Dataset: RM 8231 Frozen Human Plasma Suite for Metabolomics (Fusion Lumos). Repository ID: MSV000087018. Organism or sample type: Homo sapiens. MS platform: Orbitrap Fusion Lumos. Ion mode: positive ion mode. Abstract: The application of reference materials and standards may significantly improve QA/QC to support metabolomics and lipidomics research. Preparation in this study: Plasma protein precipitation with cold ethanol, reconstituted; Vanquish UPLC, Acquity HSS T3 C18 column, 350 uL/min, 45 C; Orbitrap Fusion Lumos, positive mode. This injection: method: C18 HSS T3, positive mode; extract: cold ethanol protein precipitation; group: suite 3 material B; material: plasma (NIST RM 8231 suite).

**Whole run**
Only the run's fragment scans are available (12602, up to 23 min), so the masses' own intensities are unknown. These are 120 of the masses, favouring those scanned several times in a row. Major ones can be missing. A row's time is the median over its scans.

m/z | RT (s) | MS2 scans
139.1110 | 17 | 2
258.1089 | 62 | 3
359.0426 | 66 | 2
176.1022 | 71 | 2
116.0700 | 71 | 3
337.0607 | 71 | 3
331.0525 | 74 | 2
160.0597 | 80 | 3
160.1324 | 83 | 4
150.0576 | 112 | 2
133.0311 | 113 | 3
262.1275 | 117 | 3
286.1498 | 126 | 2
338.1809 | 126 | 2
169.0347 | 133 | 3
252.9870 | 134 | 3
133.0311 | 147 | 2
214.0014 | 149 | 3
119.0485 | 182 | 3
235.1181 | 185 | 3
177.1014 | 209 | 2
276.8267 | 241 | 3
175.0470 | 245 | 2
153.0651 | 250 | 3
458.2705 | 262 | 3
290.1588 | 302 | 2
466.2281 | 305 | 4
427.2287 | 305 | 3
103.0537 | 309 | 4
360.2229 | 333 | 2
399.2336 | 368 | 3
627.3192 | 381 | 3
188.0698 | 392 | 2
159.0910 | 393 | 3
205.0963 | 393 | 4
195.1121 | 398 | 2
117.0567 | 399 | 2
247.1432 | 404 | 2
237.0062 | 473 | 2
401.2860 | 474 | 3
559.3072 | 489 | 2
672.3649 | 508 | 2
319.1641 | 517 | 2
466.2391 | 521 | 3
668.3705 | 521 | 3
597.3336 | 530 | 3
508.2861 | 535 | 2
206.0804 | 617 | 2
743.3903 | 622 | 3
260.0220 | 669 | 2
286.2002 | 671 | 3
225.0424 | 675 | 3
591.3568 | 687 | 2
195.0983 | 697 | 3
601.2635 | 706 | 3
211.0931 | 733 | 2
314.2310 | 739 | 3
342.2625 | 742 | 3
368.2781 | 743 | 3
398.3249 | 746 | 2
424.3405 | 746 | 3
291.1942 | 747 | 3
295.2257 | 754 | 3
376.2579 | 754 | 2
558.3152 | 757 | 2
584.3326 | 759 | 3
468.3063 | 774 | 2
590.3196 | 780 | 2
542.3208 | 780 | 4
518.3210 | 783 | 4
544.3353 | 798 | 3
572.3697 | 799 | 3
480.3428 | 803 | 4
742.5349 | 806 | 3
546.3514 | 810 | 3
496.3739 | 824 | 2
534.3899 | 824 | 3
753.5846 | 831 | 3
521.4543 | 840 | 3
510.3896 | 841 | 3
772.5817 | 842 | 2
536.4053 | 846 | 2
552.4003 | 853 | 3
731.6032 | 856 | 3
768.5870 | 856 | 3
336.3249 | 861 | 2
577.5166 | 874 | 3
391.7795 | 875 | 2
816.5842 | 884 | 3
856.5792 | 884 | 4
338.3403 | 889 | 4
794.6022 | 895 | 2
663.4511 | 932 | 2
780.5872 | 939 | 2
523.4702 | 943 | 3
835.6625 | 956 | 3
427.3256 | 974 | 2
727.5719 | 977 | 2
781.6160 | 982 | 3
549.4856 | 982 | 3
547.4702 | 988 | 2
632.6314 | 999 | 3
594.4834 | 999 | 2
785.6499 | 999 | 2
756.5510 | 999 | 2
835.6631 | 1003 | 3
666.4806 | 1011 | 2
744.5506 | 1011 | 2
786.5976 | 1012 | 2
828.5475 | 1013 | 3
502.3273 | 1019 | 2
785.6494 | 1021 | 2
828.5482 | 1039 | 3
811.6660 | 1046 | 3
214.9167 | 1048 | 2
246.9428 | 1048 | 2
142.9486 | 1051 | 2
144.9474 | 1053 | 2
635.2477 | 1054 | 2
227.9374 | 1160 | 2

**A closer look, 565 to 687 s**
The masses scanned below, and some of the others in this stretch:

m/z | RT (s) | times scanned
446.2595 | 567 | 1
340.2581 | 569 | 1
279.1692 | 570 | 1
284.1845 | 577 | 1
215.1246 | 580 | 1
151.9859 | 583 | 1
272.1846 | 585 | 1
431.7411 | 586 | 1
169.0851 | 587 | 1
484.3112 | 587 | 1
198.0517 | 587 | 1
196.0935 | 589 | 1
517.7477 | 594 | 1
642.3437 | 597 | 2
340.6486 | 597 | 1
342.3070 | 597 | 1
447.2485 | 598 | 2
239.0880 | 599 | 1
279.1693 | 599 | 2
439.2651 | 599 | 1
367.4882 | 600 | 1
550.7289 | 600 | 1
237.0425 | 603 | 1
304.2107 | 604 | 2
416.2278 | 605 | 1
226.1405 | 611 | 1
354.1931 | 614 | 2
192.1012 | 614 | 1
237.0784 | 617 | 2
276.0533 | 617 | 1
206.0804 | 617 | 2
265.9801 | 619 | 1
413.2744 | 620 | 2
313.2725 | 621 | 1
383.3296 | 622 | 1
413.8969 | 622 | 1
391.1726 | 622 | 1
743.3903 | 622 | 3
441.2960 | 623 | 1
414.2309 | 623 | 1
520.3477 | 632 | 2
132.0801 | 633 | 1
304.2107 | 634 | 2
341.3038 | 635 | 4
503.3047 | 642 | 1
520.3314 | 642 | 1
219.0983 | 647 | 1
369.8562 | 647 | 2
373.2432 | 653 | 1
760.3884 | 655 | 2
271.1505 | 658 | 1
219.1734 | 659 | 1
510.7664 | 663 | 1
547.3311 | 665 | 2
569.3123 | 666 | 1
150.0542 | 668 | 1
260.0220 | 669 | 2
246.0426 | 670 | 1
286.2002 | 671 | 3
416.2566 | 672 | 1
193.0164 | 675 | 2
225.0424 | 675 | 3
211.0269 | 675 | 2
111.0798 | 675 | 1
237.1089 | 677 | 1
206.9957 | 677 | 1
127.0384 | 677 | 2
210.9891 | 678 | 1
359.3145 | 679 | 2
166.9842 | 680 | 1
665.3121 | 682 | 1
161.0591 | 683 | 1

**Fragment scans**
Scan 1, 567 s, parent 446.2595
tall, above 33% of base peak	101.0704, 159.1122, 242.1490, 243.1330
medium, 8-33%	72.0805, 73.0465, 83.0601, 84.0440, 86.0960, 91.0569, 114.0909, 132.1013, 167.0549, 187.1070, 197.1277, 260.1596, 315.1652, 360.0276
Likely formula C19H35N5O7 ([M+H]+, ion C19H36N5O7+). Confidence 0.97. Class: Carboxylic acids and derivatives.
Assigned peaks: 72.0805: C4H10N+; 83.0601: C4H7N2+; 84.0440: C4H6NO+; 86.0960: C5H12N+; 101.0704: C4H9N2O+; 114.0909: C6H12NO+; 132.1013: C6H14NO2+; 159.1122: C7H15N2O2+; 167.0549: C6H7N4O2+; 187.1070: C8H15N2O3+; 197.1277: C10H17N2O2+; 242.1490: C11H20N3O3+; 243.1330: C11H19N2O4+
Structure candidates for C19H35N5O7 [M+H]+, most likely first: CC(C)CC(NC(=O)C(CCC(N)=O)NC(=O)C(NC(=O)C(N)CO)C(C)C)C(=O)O (in silico): 0.11; none of these: 0.89

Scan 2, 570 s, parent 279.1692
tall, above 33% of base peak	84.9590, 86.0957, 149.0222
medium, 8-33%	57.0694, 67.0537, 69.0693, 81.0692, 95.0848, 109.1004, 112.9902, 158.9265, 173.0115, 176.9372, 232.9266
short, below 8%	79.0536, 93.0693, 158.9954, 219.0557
Likely formula C15H22N2O3 ([M+H]+, ion C15H23N2O3+). Confidence 0.99. Class: Carboxylic acids and derivatives.
Assigned peaks: 57.0694: C4H9+; 67.0537: C5H7+; 69.0693: C5H9+; 79.0536: C6H7+; 81.0692: C6H9+; 86.0957: C5H12N+; 93.0693: C7H9+; 95.0848: C7H11+; 109.1004: C8H13+; 149.0222: C8H5O3+

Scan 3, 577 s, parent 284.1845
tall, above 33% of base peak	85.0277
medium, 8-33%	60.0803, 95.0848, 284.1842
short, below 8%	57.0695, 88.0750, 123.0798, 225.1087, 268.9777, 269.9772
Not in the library, but it fragments like CAR 8:1 offset by -2.0157 = -H2. So [M+H]+ of C15H25NO4. Reads as two fewer hydrogens (one more ring or double bond). The formula is firmer than the structure.
Assigned peaks: 60.0803: C3H10N+; 85.0277: C4H5O2+; 95.0848: C7H11+; 123.0798: C8H11O+; 284.1842: C15H26NO4+ (precursor)

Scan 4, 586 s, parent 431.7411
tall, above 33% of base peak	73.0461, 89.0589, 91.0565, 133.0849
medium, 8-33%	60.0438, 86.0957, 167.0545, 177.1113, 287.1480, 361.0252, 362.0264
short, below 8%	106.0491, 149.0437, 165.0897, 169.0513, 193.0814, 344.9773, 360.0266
By mass alone: 149.0437 C5H9O5+, 133.0849 C6H13O3+, 106.0491 C3H8NO3+, 89.0589 C4H9O2+, 86.0957 C5H12N+, 60.0438 C2H6NO+. Often a marker: 133.0849 (polyethylene glycol unit), 89.0589 (polyethylene glycol unit), 86.0957 (leucine or isoleucine immonium); isomers are possible.

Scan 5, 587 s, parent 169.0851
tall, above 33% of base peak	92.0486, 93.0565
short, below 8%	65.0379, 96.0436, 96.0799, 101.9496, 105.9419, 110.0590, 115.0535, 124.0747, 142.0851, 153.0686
By mass alone: 124.0747 C7H10NO+, 110.0590 C6H8NO+, 96.0799 C6H10N+, 92.0486 C6H6N+, 65.0379 C5H5+.

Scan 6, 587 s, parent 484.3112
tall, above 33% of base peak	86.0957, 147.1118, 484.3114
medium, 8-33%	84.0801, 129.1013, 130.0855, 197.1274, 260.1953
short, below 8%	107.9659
Likely formula C23H41N5O6 ([M+H]+, ion C23H42N5O6+). Confidence 0.93. Class: Polypeptides.
Assigned peaks: 84.0801: C5H10N+; 86.0957: C5H12N+; 129.1013: C6H13N2O+; 130.0855: C6H12NO2+; 147.1118: C6H15N2O2+; 197.1274: C10H17N2O2+; 260.1953: C12H26N3O3+; 484.3114: C23H42N5O6+ (precursor)
Structure candidates for C23H41N5O6 [M+H]+, most likely first: CCC(C)C(NC(=O)C1CCC(=O)N1)C(=O)NC(CC(C)C)C(=O)NC(CCCCN)C(=O)O (in silico): 0.05; CC(C)CC(NC(=O)C(CC(C)C)NC(=O)C1CCC(=O)N1)C(=O)NC(CCCCN)C(=O)O (in silico): 0.05; none of these: 0.90

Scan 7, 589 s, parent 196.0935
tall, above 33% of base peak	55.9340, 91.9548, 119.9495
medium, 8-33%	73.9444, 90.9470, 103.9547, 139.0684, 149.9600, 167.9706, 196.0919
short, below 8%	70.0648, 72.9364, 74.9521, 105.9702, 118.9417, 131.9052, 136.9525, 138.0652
Best ion formula, uncertain: C8H15NNaO3+. This ion alone may not settle the call. Some main peaks are unassigned, so the spectrum may be mixed.

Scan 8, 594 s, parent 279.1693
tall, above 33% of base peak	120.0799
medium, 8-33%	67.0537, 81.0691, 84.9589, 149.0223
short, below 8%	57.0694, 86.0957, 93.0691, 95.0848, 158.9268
Likely formula C15H22N2O3 ([M+H]+, ion C15H23N2O3+). Confidence 0.95. Class: Carboxylic acids and derivatives.
Assigned peaks: 57.0694: C4H9+; 67.0537: C5H7+; 81.0691: C6H9+; 86.0957: C5H12N+; 93.0691: C7H9+; 95.0848: C7H11+; 120.0799: C8H10N+; 149.0223: C8H5O3+

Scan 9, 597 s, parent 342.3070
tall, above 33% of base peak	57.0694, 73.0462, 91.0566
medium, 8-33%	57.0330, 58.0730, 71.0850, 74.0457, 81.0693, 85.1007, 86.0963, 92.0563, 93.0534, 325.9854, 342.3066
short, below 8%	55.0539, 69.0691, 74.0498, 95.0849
The ion is C21H41O3+. What was isolated is the M+1 isotope of that ion.

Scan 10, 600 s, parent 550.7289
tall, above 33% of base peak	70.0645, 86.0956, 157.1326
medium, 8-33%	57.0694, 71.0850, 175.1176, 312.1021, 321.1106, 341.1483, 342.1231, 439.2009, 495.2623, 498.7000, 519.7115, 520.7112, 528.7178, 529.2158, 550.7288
By mass alone: 157.1326 C8H17N2O+, 86.0956 C5H12N+, 71.0850 C5H11+, 70.0645 C4H8N+, 57.0694 C4H9+. Often a marker: 86.0956 (leucine or isoleucine immonium), 70.0645 (proline immonium); isomers are possible.

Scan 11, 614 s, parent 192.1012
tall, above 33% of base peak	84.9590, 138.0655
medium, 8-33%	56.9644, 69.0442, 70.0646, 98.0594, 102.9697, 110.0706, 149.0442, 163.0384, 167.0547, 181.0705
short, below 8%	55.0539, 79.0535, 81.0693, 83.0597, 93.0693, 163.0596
Best ion formula, uncertain: C11H14NO2+. This ion alone may not settle the call. Some main peaks are unassigned, so the spectrum may be mixed.

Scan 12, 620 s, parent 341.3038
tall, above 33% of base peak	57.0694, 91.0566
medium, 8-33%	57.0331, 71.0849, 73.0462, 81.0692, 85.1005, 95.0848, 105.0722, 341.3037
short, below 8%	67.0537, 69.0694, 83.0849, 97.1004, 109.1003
The ion is C21H41O3+.

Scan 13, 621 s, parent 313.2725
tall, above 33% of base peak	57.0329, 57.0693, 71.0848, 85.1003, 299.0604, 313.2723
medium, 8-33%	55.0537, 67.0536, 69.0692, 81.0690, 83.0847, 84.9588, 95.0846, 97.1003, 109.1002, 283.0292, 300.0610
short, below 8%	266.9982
Tentatively the lipid MG 16:0 (C19H38O4, [M+H-H2O]+). Confidence 0.63.
Assigned peaks: 55.0537: C4H7+; 57.0329: C3H5O+; 57.0693: C4H9+; 67.0536: C5H7+; 69.0692: C5H9+; 71.0848: C5H11+; 81.0690: C6H9+; 83.0847: C6H11+; 85.1003: C6H13+; 95.0846: C7H11+; 97.1003: C7H13+; 109.1002: C8H13+; 313.2723: C19H37O3+ (precursor)

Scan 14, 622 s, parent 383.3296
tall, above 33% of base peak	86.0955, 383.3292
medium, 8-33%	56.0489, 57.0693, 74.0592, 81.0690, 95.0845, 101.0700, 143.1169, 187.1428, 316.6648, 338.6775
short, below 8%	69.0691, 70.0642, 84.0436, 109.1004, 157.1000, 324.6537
By mass alone: 157.1000 C12H13+, 143.1169 C7H15N2O+, 109.1004 C8H13+, 101.0700 C4H9N2O+, 95.0845 C7H11+, 86.0955 C5H12N+, 84.0436 C4H6NO+, 81.0690 C6H9+, 74.0592 C3H8NO+, 70.0642 C4H8N+, 69.0691 C5H9+, 57.0693 C4H9+, 56.0489 C3H6N+. Often a marker: 86.0955 (leucine or isoleucine immonium), 84.0436 (glutamate or glutamine fragment), 70.0642 (proline immonium); isomers are possible.

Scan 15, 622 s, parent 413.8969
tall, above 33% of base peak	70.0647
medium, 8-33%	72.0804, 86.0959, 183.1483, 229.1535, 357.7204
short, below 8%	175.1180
By mass alone: 86.0959 C5H12N+, 72.0804 C4H10N+, 70.0647 C4H8N+. Often a marker: 86.0959 (leucine or isoleucine immonium), 70.0647 (proline immonium); isomers are possible.

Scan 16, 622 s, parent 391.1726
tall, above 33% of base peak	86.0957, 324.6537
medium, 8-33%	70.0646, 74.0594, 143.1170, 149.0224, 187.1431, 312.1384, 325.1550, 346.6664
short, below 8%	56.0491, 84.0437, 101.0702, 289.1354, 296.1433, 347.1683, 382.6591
By mass alone: 143.1170 C7H15N2O+, 101.0702 C4H9N2O+, 86.0957 C5H12N+, 74.0594 C3H8NO+, 70.0646 C4H8N+, 56.0491 C3H6N+. Often a marker: 86.0957 (leucine or isoleucine immonium); isomers are possible.

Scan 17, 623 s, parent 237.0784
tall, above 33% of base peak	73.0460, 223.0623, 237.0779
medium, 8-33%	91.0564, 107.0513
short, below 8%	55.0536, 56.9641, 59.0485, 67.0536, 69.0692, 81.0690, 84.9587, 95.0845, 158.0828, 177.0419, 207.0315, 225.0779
Reads as siloxane background ion. Confidence 0.95.

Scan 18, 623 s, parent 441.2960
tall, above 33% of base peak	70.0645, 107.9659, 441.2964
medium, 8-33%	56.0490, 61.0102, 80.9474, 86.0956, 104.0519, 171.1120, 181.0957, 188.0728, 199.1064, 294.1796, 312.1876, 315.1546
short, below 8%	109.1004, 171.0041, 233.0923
By mass alone: 171.1120 C8H15N2O2+, 109.1004 C8H13+, 86.0956 C5H12N+, 70.0645 C4H8N+, 56.0490 C3H6N+. Often a marker: 86.0956 (leucine or isoleucine immonium), 70.0645 (proline immonium); isomers are possible.

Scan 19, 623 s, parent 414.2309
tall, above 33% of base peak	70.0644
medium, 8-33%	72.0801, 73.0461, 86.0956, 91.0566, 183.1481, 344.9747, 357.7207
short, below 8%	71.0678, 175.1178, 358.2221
By mass alone: 86.0956 C5H12N+, 72.0801 C4H10N+, 70.0644 C4H8N+. Often a marker: 86.0956 (leucine or isoleucine immonium), 70.0644 (proline immonium); isomers are possible.

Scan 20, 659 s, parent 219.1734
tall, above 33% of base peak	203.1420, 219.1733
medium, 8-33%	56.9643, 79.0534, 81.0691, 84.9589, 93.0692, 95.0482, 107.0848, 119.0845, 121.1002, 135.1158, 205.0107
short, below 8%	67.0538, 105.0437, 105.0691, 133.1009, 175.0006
Likely 3,5-Di-tert-butyl-4-hydroxybenzyl alcohol, CC(C)(C)c1cc(CO)cc(C(C)(C)C)c1O (C15H24O2, [M+H-H2O]+). Confidence 0.80.
Assigned peaks: 67.0538: C5H7+; 79.0534: C6H7+; 81.0691: C6H9+; 93.0692: C7H9+; 95.0482: C6H7O+; 105.0691: C8H9+; 107.0848: C8H11+; 119.0845: C9H11+; 121.1002: C9H13+ loss of C6H10O; 133.1009: C10H13+ loss of C5H10O; 135.1158: C10H15+ loss of C5H8O; 203.1420: C14H19O+ loss of CH4; 219.1733: C15H23O+ (precursor)
Structure candidates for C15H24O2 [M+H-H2O]+, most likely first: 3,5-Di-tert-butyl-4-hydroxybenzyl alcohol, CC(C)(C)c1cc(CO)cc(C(C)(C)C)c1O: 0.80; none of these: 0.20

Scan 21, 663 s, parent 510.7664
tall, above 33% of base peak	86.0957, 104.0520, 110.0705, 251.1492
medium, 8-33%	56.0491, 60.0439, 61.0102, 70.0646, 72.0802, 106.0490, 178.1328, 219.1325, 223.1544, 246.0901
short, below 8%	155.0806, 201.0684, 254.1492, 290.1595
By mass alone: 155.0806 C7H11N2O2+, 110.0705 C5H8N3+, 106.0490 C3H8NO3+, 86.0957 C5H12N+, 72.0802 C4H10N+, 70.0646 C4H8N+, 60.0439 C2H6NO+, 56.0491 C3H6N+. Often a marker: 110.0705 (histidine immonium), 86.0957 (leucine or isoleucine immonium), 70.0646 (proline immonium); isomers are possible.

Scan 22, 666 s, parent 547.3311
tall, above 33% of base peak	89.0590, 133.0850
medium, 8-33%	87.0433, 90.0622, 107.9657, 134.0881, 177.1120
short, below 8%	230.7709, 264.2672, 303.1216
Likely dodecaethylene glycol, OCCOCCOCCOCCOCCOCCOCCOCCOCCOCCOCCOCCO (C24H50O13, [M+H]+). Confidence 0.87. Class: Organooxygen compounds.
Assigned peaks: 87.0433: C4H7O2+; 89.0590: C4H9O2+ (piece *CCOCCO); 133.0850: C6H13O3+ (piece *CCOCCOCCO)
Structure candidates for C24H50O13 [M+H]+, most likely first: dodecaethylene glycol, OCCOCCOCCOCCOCCOCCOCCOCCOCCOCCOCCOCCO: 0.87; none of these: 0.13

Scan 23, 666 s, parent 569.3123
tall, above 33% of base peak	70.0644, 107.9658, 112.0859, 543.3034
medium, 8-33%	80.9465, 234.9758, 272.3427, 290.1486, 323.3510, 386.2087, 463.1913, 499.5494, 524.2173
Elutes with scan 22, and together they fit one molecule, C24H50O13, as [M+H]+ there and [M+Na]+ here. Without that clue: By mass alone: 112.0859 C5H10N3+, 70.0644 C4H8N+. Often a marker: 70.0644 (proline immonium); isomers are possible.

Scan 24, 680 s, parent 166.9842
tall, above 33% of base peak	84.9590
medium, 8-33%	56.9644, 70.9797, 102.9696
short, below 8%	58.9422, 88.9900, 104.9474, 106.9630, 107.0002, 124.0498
Reads as inorganic or metal-containing ion. Confidence 0.80.

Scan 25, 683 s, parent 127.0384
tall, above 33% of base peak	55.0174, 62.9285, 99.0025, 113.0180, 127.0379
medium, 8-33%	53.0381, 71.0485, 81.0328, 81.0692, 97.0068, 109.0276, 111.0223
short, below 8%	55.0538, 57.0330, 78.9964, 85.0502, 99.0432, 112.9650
Best ion formula, uncertain: C6H7O3+.

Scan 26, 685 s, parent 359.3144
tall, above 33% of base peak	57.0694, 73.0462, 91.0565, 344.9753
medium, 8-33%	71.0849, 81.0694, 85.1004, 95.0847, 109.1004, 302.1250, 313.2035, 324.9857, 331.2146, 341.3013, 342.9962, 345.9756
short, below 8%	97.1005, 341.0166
The ion is C21H43O4+. Some main peaks are unassigned, so the spectrum may be mixed.

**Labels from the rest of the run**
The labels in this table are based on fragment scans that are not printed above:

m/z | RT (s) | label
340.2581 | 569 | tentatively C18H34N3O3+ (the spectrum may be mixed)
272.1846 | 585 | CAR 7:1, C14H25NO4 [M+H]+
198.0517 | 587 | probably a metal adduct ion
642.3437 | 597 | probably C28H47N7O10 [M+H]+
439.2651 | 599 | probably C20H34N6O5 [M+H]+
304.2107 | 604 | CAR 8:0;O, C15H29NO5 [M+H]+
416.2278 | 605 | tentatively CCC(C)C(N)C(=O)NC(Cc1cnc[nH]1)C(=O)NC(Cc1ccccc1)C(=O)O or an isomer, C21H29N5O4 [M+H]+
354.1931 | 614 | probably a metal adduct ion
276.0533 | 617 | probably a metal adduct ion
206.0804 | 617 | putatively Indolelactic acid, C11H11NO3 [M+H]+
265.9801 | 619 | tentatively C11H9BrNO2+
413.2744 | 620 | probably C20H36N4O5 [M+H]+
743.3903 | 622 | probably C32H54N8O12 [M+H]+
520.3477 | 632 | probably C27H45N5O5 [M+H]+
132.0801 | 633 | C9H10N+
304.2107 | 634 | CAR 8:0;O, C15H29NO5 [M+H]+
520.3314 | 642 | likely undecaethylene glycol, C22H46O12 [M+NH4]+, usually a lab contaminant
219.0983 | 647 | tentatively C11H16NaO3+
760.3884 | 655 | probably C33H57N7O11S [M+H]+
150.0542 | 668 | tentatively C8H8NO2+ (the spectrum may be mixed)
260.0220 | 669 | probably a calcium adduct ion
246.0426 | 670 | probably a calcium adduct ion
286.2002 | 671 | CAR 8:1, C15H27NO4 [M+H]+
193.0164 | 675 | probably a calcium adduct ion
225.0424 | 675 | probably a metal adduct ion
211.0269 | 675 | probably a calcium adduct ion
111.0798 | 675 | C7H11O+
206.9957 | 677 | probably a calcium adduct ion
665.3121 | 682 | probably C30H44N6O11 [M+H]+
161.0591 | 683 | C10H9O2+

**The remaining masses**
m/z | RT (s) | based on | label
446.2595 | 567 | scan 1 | probably C19H35N5O7 [M+H]+
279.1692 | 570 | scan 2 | probably C15H22N2O3 [M+H]+
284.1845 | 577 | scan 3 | probably C15H25NO4 [M+H]+
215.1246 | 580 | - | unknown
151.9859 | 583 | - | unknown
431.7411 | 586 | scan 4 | unknown
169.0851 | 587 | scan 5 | unknown
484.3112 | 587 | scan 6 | probably C23H41N5O6 [M+H]+
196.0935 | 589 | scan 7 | tentatively C8H15NNaO3+ (the spectrum may be mixed)
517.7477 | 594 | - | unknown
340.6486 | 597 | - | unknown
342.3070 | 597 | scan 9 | perhaps an isotope peak of C21H41O3+
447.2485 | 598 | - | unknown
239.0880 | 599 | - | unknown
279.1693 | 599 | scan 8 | probably C15H22N2O3 [M+H]+
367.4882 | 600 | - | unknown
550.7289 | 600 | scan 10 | unknown
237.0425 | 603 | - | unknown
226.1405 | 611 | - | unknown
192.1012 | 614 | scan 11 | tentatively C11H14NO2+ (the spectrum may be mixed)
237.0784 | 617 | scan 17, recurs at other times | probably a siloxane background ion (perhaps background, or a peak's tail)
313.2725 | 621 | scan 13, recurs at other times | tentatively MG 16:0, C19H38O4 [M+H-H2O]+ (perhaps background, or a peak's tail)
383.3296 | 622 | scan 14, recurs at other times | unknown (perhaps background, or a peak's tail)
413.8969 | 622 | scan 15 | unknown
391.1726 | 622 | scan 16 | unknown
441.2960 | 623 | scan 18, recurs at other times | unknown (perhaps background, or a peak's tail)
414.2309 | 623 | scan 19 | unknown
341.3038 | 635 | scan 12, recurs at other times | probably C21H41O3+ (perhaps background, or a peak's tail)
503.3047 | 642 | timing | probably [M+H]+ of the molecule that gives 520.3314 (likely undecaethylene glycol), usually a lab contaminant
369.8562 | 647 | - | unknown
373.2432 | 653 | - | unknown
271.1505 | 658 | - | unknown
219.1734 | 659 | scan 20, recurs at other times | likely 3,5-Di-tert-butyl-4-hydroxybenzyl alcohol, C15H24O2 [M+H-H2O]+, usually a lab contaminant (perhaps background, or a peak's tail)
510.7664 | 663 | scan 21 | unknown
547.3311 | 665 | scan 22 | likely dodecaethylene glycol, C24H50O13 [M+H]+, usually a lab contaminant
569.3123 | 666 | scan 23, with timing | probably [M+Na]+ of the molecule that gives 547.3311 (likely dodecaethylene glycol), usually a lab contaminant
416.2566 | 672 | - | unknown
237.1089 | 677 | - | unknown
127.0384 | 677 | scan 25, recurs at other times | tentatively C6H7O3+ (perhaps background, or a peak's tail)
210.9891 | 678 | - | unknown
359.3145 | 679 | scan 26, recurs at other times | probably C21H43O4+ (the spectrum may be mixed) (perhaps background, or a peak's tail)
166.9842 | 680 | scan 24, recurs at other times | probably an inorganic or metal-containing ion (perhaps background, or a peak's tail)

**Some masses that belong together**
- At 642 s, 2 masses probably come from one molecule, likely undecaethylene glycol (C22H46O12), usually a lab contaminant: 520.3314 [M+NH4]+ and 503.3047 [M+H]+.
- At 665 s, 2 masses probably come from one molecule, likely dodecaethylene glycol (C24H50O13), usually a lab contaminant: 547.3311 [M+H]+ and 569.3123 [M+Na]+.